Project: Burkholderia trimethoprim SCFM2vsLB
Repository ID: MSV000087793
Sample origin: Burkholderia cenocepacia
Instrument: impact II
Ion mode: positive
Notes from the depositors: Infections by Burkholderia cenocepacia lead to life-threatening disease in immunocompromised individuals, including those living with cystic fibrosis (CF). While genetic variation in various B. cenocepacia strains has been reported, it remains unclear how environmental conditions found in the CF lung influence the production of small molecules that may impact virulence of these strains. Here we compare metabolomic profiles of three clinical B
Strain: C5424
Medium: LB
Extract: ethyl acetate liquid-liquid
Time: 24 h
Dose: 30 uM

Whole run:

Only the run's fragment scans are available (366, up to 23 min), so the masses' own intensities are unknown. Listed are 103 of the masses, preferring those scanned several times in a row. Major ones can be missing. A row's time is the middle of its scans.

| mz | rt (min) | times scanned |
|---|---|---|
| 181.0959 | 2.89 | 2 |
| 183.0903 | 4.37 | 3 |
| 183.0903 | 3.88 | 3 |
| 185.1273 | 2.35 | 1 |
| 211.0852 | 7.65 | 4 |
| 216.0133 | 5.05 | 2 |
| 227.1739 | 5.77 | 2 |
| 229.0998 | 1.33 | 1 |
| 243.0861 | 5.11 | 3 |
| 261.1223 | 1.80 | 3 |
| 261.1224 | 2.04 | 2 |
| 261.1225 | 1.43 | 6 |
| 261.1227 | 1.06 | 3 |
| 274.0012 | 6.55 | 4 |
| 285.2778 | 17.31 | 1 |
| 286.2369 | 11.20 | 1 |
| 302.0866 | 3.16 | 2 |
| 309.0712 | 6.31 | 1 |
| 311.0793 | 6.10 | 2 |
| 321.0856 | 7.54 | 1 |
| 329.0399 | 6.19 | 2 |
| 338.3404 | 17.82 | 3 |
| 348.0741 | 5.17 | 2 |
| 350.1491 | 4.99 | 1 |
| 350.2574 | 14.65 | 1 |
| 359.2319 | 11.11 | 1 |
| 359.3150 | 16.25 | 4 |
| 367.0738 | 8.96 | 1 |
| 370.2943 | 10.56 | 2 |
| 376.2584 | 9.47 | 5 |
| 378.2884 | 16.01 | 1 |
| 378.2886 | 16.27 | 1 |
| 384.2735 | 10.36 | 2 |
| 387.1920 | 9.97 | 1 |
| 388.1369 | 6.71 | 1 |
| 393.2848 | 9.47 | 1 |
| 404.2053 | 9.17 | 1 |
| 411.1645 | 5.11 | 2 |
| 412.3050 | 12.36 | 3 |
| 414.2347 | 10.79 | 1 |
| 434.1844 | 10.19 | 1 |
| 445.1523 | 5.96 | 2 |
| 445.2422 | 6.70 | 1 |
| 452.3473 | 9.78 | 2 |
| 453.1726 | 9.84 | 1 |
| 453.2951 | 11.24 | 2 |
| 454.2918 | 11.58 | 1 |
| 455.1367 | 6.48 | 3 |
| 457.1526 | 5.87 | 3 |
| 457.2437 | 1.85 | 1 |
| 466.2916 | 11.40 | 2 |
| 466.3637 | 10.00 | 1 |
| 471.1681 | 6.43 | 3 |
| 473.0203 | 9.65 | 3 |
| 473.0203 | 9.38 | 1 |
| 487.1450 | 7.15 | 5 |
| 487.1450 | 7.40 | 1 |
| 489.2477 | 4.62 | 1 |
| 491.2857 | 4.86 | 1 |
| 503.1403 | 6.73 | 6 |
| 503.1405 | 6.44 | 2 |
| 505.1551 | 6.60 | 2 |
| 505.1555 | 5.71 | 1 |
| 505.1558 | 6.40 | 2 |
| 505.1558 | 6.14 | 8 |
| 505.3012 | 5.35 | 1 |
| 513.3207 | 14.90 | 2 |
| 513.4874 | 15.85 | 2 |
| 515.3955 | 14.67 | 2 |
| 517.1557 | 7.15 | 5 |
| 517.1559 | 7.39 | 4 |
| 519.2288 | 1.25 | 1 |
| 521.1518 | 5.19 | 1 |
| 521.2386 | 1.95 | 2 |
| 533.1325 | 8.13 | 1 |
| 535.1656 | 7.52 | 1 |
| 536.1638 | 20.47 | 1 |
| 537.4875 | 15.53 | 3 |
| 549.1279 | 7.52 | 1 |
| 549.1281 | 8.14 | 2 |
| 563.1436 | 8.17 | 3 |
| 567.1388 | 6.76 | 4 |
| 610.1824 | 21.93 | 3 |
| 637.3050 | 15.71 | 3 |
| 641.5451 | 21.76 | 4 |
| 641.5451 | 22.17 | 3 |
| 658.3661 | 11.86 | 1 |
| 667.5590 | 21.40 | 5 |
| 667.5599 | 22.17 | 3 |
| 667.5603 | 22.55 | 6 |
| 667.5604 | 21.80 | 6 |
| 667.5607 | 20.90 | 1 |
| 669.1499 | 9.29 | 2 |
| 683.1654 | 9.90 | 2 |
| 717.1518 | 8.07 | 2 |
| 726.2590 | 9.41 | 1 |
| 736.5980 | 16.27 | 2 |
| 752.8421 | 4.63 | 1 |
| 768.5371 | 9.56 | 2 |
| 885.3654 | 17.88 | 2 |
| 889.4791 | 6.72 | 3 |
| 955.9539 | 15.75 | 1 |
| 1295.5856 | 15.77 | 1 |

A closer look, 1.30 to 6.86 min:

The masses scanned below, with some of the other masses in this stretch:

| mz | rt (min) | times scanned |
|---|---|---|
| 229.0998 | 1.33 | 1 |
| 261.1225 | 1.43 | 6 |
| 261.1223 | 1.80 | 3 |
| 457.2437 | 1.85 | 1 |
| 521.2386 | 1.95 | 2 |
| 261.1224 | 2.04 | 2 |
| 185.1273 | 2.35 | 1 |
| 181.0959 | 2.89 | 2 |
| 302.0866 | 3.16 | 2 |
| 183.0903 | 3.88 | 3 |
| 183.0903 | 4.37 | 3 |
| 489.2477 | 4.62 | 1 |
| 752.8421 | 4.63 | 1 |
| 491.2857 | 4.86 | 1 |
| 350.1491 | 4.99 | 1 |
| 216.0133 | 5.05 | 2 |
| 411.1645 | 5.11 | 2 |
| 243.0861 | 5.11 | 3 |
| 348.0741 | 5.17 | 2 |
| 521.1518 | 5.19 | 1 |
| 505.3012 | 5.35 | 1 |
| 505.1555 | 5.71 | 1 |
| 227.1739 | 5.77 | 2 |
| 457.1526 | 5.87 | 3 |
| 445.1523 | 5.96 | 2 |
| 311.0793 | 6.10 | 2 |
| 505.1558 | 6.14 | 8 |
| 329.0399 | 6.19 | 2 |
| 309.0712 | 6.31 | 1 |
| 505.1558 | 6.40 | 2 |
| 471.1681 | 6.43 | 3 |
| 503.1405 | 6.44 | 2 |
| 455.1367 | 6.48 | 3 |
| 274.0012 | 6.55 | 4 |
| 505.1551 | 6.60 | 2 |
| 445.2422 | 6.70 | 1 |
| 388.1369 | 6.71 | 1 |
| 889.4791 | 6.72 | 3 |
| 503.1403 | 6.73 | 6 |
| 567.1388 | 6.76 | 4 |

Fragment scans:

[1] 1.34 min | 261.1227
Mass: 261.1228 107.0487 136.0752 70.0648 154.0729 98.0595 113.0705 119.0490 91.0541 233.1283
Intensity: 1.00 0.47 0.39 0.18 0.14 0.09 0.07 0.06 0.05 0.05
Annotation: [M+H]+ of cyclo(tyrosyl-prolyl) (C14H16N2O3); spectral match. O=C1C(Cc2ccc(O)cc2)N=C(O)C2CCCN12. (Carboxylic acids and derivatives).
Peaks:
261.1228 precursor
233.1283 C13H17N2O2+ (loss of CO)
136.0752 C8H10NO+ tyrosine immonium
119.0490 C8H7O+
113.0705 C5H9N2O+
107.0487 C7H7O+ hydroxybenzyl
98.0595 C5H8NO+
91.0541 C7H7+ benzyl/tropylium
70.0648 C4H8N+ pyrrolinium (proline/pyrrolidine immonium)

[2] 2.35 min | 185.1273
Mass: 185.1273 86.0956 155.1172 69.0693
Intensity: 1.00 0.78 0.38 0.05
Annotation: Ion C9H17N2O2+, likely [M+H]+ of C9H16N2O2; structure open. Class: Carboxylic acids and derivatives.
Peaks:
185.1273 precursor
155.1172 C8H15N2O+ (loss of CH2O)
86.0956 C5H12N+ (loss of C4H5NO2)
69.0693 C5H9+
Chance of each structure for C9H16N2O2 [M+H]+:
3-methyl-6-(2-methylpropyl)piperazine-2,5-dione, CC(C)CC1NC(=O)C(C)NC1=O, p=0.23
3-butyl-6-methylpiperazine-2,5-dione, CCCCC1NC(=O)C(C)NC1=O, p=0.03
something else, p=0.74

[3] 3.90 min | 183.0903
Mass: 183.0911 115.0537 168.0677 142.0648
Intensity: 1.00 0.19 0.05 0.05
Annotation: [M+H]+ of C12H10N2: Harman, Cc1nccc2c1[nH]c1ccccc12. Class: Harmala alkaloids.
Peaks:
183.0911 precursor
142.0648 C10H8N+ (loss of C2H3N)
115.0537 C9H7+ (loss of C3H4N2)
Chance of each structure for C12H10N2 [M+H]+:
Harman, Cc1nccc2c1[nH]c1ccccc12, p=0.92
something else, p=0.08

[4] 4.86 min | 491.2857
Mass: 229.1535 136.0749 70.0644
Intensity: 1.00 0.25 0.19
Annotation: Tentatively tyrosyl-l-valyl-l-prolyl-l-leucine, CC(C)CC(NC(=O)C1CCCN1C(=O)C(NC(=O)C(N)Cc1ccc(O)cc1)C(C)C)C(=O)O or a related isomer (C25H38N4O6, [M+H]+).
Peaks:
229.1535 C11H21N2O3+
136.0749 C8H10NO+
70.0644 C4H8N+
Chance of each structure for C25H38N4O6 [M+H]+:
tyrosyl-l-valyl-l-prolyl-l-leucine, CC(C)CC(NC(=O)C1CCCN1C(=O)C(NC(=O)C(N)Cc1ccc(O)cc1)C(C)C)C(=O)O, p=0.27
CCC(C)C(NC(=O)C1CCCN1C(=O)C(NC(=O)C(N)Cc1ccc(O)cc1)C(C)C)C(=O)O (in silico), p=0.04
something else, p=0.69

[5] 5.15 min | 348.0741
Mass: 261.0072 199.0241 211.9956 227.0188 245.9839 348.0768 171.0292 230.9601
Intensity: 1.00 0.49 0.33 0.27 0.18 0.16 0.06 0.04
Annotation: Best ion formula, uncertain: C14H22NO3S3+. This scan alone may not settle the call.
Peaks:
348.0768 precursor
261.0072 C10H13O2S3+ (loss of C4H9NO)
230.9601 C8H7O2S3+
227.0188 C10H11O2S2+
199.0241 C9H11OS2+
171.0292 C8H11S2+

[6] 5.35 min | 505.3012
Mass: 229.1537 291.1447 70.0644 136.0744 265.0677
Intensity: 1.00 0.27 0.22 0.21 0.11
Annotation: Tentatively CCC(C)C(NC(=O)C1CCCN1C(=O)C(NC(=O)C(N)Cc1ccc(O)cc1)C(C)CC)C(=O)O or a related isomer (C26H40N4O6, [M+H]+).
Peaks:
291.1447 C14H19N4O3+
265.0677 C13H13O6+
229.1537 C11H21N2O3+
136.0744 C8H10NO+
70.0644 C4H8N+
Chance of each structure for C26H40N4O6 [M+H]+:
CCC(C)C(NC(=O)C1CCCN1C(=O)C(NC(=O)C(N)Cc1ccc(O)cc1)C(C)CC)C(=O)O, p=0.10
something else, p=0.90

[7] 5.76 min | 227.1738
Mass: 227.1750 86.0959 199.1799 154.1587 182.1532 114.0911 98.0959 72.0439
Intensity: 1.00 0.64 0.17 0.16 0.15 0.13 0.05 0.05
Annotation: Composition C12H23N2O2+; not identified further.
Peaks:
227.1750 precursor
199.1799 C11H23N2O+ (loss of CO)
182.1532 C11H20NO+ (loss of CH3NO)
154.1587 C10H20N+ (loss of C2H3NO2)
114.0911 C6H12NO+
98.0959 C6H12N+
86.0959 C5H12N+
72.0439 C3H6NO+

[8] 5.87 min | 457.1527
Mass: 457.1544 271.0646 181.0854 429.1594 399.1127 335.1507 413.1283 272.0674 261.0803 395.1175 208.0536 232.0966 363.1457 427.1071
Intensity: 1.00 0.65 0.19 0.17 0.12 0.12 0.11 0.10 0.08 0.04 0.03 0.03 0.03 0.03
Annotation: Ion C22H25N4O5S+, likely [M+H]+ of C22H24N4O5S; structure open.
Peaks:
457.1544 precursor
429.1594 C21H25N4O4S+ (loss of CO)
427.1071 C20H19N4O5S+ (loss of C2H6)
413.1283 C20H21N4O4S+ (loss of C2H4O)
399.1127 C19H19N4O4S+ (loss of C3H6O)
395.1175 C20H19N4O3S+ (loss of C2H6O2)
208.0536 C9H10N3OS+
181.0854 C10H13O3+

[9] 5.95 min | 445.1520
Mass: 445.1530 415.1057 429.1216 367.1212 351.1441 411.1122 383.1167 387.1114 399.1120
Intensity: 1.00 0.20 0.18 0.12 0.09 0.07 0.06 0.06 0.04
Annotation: Ion C21H25N4O5S+, likely [M+H]+ of C21H24N4O5S; structure open.
Peaks:
445.1530 precursor
429.1216 C20H21N4O5S+ (loss of CH4)
415.1057 C19H19N4O5S+ (loss of C2H6)
411.1122 C20H19N4O4S+
399.1120 C19H19N4O4S+ (loss of C2H6O)
387.1114 C18H19N4O4S+ (loss of C3H6O)
383.1167 C19H19N4O3S+ (loss of C2H6O2)
367.1212 C19H19N4O2S+ (loss of C2H6O3)

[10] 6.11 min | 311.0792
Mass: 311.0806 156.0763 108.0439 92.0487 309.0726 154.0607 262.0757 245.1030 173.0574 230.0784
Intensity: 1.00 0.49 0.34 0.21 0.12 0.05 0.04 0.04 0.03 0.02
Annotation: Tentative: Sulfadimethoxine (C12H14N4O4S, [M+H]+), COc1cc(NS(=O)(=O)c2ccc(N)cc2)nc(OC)n1, or a close isomer.
Peaks:
311.0806 precursor
245.1030 C12H13N4O2+ (loss of H2O2S)
156.0763 C6H10N3O2+
154.0607 C6H8N3O2+
108.0439 C6H6NO+
92.0487 C6H6N+

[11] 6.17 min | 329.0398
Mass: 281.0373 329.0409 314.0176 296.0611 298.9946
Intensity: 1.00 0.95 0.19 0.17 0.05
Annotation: Best ion formula, uncertain: C16H13N2O2S2+.
Peaks:
329.0409 precursor
281.0373 C15H9N2O2S+ (loss of CH4S)

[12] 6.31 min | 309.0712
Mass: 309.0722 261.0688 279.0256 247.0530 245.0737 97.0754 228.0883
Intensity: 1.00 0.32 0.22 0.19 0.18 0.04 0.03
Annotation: Formula candidates: C13H13N2O7+, score 0.54; C14H17N2O2S2+, score 0.24. If right, neutral C13H12N2O7, [M+H]+. Assuming C13H13N2O7+: fragment formulas: 279.0256 C11H7N2O7+, 97.0754 C5H9N2+.

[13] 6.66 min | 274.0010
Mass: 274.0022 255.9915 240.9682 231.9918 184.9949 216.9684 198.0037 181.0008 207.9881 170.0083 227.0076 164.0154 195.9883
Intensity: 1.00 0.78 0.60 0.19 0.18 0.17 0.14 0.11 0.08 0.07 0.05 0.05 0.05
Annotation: Formula C10H11NO2S3, ion [M+H]+. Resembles 7-hydroxy-5,8-bis(methylsulanyl)-4H-1,4-benzothiazin-3-one (O=C1CSc2c(c(SC)cc(O)c2SC)N1) but not peak for peak; possibly an isomer.
Peaks:
274.0022 precursor
255.9915 C10H10NOS3+ (loss of H2O)
231.9918 C8H10NOS3+ (loss of C2H2O)
207.9881 C9H6NOS2+
198.0037 C8H8NOS2+ (loss of C2H4OS)
195.9883 C8H6NOS2+ (loss of C2H6OS)
170.0083 C7H8NS2+
164.0154 C8H6NOS+

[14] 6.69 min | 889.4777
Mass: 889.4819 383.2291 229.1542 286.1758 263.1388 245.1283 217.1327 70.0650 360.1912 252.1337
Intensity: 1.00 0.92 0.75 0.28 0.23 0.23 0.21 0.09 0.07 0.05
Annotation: Tentatively CCC(C)C(NC(=O)C1CCCN1C(=O)CNC(=O)C1CCCN1C(=O)C(Cc1ccccc1)NC(=O)C1CCCN1C(=O)C(Cc1ccc(O)cc1)NC(=O)C(N)C(C)C)C(=O)O or a related isomer (C46H64N8O10, [M+H]+). Class: Carboxylic acids and derivatives.
Peaks:
889.4819 precursor
263.1388 C14H19N2O3+
252.1337 C12H18N3O3+
229.1542 C11H21N2O3+
217.1327 C13H17N2O+
70.0650 C4H8N+
Chance of each structure for C46H64N8O10 [M+H]+:
CCC(C)C(NC(=O)C1CCCN1C(=O)CNC(=O)C1CCCN1C(=O)C(Cc1ccccc1)NC(=O)C1CCCN1C(=O)C(Cc1ccc(O)cc1)NC(=O)C(N)C(C)C)C(=O)O, p=0.37
CCC(C)C(NC(=O)C1CCCN1C(=O)CNC(=O)C1CCCN1C(=O)C(Cc1ccccc1)NC(=O)C1CCCN1C(=O)C(NC(=O)C(N)Cc1ccc(O)cc1)C(C)C)C(=O)O (in silico), p=0.03
something else, p=0.60

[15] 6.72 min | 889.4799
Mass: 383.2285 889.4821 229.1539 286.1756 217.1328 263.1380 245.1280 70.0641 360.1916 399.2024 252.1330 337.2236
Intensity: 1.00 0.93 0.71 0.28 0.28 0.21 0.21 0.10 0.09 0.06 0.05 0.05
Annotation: Tentatively CCC(C)C(NC(=O)C1CCCN1C(=O)CNC(=O)C1CCCN1C(=O)C(Cc1ccccc1)NC(=O)C1CCCN1C(=O)C(Cc1ccc(O)cc1)NC(=O)C(N)C(C)C)C(=O)O or a related isomer (C46H64N8O10, [M+H]+). Class: Carboxylic acids and derivatives.
Peaks:
889.4821 precursor
252.1330 C12H18N3O3+
229.1539 C11H21N2O3+
217.1328 C13H17N2O+
70.0641 C4H8N+
Chance of each structure for C46H64N8O10 [M+H]+:
CCC(C)C(NC(=O)C1CCCN1C(=O)CNC(=O)C1CCCN1C(=O)C(Cc1ccccc1)NC(=O)C1CCCN1C(=O)C(Cc1ccc(O)cc1)NC(=O)C(N)C(C)C)C(=O)O, p=0.37
CCC(C)C(NC(=O)C1CCCN1C(=O)CNC(=O)C1CCCN1C(=O)C(Cc1ccccc1)NC(=O)C1CCCN1C(=O)C(NC(=O)C(N)Cc1ccc(O)cc1)C(C)C)C(=O)O (in silico), p=0.03
something else, p=0.60

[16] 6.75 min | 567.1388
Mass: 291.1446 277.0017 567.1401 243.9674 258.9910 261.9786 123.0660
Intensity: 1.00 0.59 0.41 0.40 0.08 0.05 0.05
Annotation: Formula candidates: C25H27O15+, score 0.23.

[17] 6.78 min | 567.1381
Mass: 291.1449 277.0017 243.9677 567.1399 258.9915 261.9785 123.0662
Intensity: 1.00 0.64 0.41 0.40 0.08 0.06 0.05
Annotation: Formula candidates: C25H27O15+, score 0.33.

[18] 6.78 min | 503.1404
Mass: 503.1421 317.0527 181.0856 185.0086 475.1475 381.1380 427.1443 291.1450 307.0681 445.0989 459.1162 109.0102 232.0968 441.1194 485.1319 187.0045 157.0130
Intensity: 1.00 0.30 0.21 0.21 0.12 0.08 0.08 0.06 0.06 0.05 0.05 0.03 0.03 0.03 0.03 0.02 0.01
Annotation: Best ion formula, uncertain: C23H27N4O5S2+. This scan alone may not settle the call.
Peaks:
503.1421 precursor
485.1319 C23H25N4O4S2+ (loss of H2O)
475.1475 C22H27N4O4S2+ (loss of CO)
459.1162 C21H23N4O4S2+ (loss of C2H4O)
445.0989 C20H21N4O4S2+ (loss of C3H6O)
185.0086 C8H9OS2+
181.0856 C10H13O3+
109.0102 C6H5S+

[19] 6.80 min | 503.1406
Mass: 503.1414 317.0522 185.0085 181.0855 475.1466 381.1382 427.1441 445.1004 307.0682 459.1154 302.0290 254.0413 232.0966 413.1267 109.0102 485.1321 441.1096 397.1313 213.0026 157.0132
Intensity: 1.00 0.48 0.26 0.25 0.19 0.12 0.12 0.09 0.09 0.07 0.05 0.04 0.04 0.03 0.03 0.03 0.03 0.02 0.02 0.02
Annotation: Best ion formula, uncertain: C23H27N4O5S2+. This scan alone may not settle the call.
Peaks:
503.1414 precursor
485.1321 C23H25N4O4S2+ (loss of H2O)
475.1466 C22H27N4O4S2+ (loss of CO)
459.1154 C21H23N4O4S2+ (loss of C2H4O)
445.1004 C20H21N4O4S2+ (loss of C3H6O)
302.0290 C15H12NO2S2+
213.0026 C9H9O2S2+
185.0085 C8H9OS2+
181.0855 C10H13O3+
109.0102 C6H5S+

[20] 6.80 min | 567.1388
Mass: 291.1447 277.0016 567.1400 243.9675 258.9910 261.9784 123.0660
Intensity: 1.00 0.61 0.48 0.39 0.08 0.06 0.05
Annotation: Formula candidates: C25H27O15+, score 0.23.

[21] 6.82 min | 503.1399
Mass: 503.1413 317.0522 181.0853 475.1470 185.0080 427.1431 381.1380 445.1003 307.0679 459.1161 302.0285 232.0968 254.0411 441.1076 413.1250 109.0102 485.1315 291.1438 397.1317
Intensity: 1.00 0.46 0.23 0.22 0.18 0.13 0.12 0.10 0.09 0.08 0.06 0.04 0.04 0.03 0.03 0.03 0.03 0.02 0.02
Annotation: Ion C23H27N4O5S2+, likely [M+H]+ of C23H26N4O5S2; structure open.
Peaks:
503.1413 precursor
485.1315 C23H25N4O4S2+ (loss of H2O)
475.1470 C22H27N4O4S2+ (loss of CO)
459.1161 C21H23N4O4S2+ (loss of C2H4O)
445.1003 C20H21N4O4S2+ (loss of C3H6O)
441.1076 C21H21N4O3S2+ (loss of C2H6O2)
291.1438 C14H19N4O3+
185.0080 C8H9OS2+
181.0853 C10H13O3+
109.0102 C6H5S+

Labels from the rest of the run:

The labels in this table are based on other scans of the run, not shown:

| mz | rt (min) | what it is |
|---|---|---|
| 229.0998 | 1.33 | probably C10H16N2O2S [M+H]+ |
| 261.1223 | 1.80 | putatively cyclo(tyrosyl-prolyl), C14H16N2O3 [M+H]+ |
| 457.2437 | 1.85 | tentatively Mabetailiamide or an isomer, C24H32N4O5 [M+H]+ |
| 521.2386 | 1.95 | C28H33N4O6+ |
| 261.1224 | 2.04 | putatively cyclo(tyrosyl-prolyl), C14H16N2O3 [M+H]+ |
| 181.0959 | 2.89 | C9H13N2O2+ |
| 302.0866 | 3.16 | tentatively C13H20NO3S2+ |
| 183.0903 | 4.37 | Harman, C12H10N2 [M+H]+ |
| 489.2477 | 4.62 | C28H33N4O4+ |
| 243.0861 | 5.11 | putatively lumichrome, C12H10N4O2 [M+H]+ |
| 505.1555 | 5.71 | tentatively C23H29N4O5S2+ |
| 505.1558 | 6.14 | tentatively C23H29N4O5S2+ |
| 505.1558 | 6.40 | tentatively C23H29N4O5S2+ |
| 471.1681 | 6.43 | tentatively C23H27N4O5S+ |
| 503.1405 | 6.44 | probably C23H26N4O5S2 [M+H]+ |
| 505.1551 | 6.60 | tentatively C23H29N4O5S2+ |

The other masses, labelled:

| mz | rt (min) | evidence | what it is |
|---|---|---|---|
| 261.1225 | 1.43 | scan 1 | putatively cyclo(tyrosyl-prolyl), C14H16N2O3 [M+H]+ |
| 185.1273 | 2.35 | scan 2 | probably C9H16N2O2 [M+H]+ |
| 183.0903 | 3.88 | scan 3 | Harman, C12H10N2 [M+H]+ |
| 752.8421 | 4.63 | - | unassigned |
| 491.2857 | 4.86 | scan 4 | tentatively tyrosyl-l-valyl-l-prolyl-l-leucine or an isomer, C25H38N4O6 [M+H]+ |
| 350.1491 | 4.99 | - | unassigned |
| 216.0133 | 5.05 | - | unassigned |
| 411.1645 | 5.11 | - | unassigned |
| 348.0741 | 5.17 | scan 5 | tentatively C14H22NO3S3+ |
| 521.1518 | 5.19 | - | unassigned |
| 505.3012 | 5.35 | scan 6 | tentatively CCC(C)C(NC(=O)C1CCCN1C(=O)C(NC(=O)C(N)Cc1ccc(O)cc1)C(C)CC)C(=O)O or an isomer, C26H40N4O6 [M+H]+ |
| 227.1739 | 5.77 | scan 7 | C12H23N2O2+ |
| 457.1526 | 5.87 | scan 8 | probably C22H24N4O5S [M+H]+ |
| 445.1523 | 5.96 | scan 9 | probably C21H24N4O5S [M+H]+ |
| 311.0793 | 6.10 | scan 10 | tentatively Sulfadimethoxine or an isomer, C12H14N4O4S [M+H]+, often an added standard |
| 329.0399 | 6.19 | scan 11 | tentatively C16H13N2O2S2+ |
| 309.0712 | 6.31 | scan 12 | unassigned |
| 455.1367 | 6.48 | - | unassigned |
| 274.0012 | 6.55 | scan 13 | tentatively 7-hydroxy-5,8-bis(methylsulanyl)-4H-1,4-benzothiazin-3-one or an isomer, C10H11NO2S3 [M+H]+ |
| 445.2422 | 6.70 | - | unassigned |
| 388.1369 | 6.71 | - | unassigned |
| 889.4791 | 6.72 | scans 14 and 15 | tentatively CCC(C)C(NC(=O)C1CCCN1C(=O)CNC(=O)C1CCCN1C(=O)C(Cc1ccccc1)NC(=O)C1CCCN1C(=O)C(Cc1ccc(O)cc1)NC(=O)C(N)C(C)C)C(=O)O or an isomer, C46H64N8O10 [M+H]+ |
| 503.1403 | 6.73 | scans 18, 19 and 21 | probably C23H26N4O5S2 [M+H]+ |
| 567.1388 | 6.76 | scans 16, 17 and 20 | unassigned |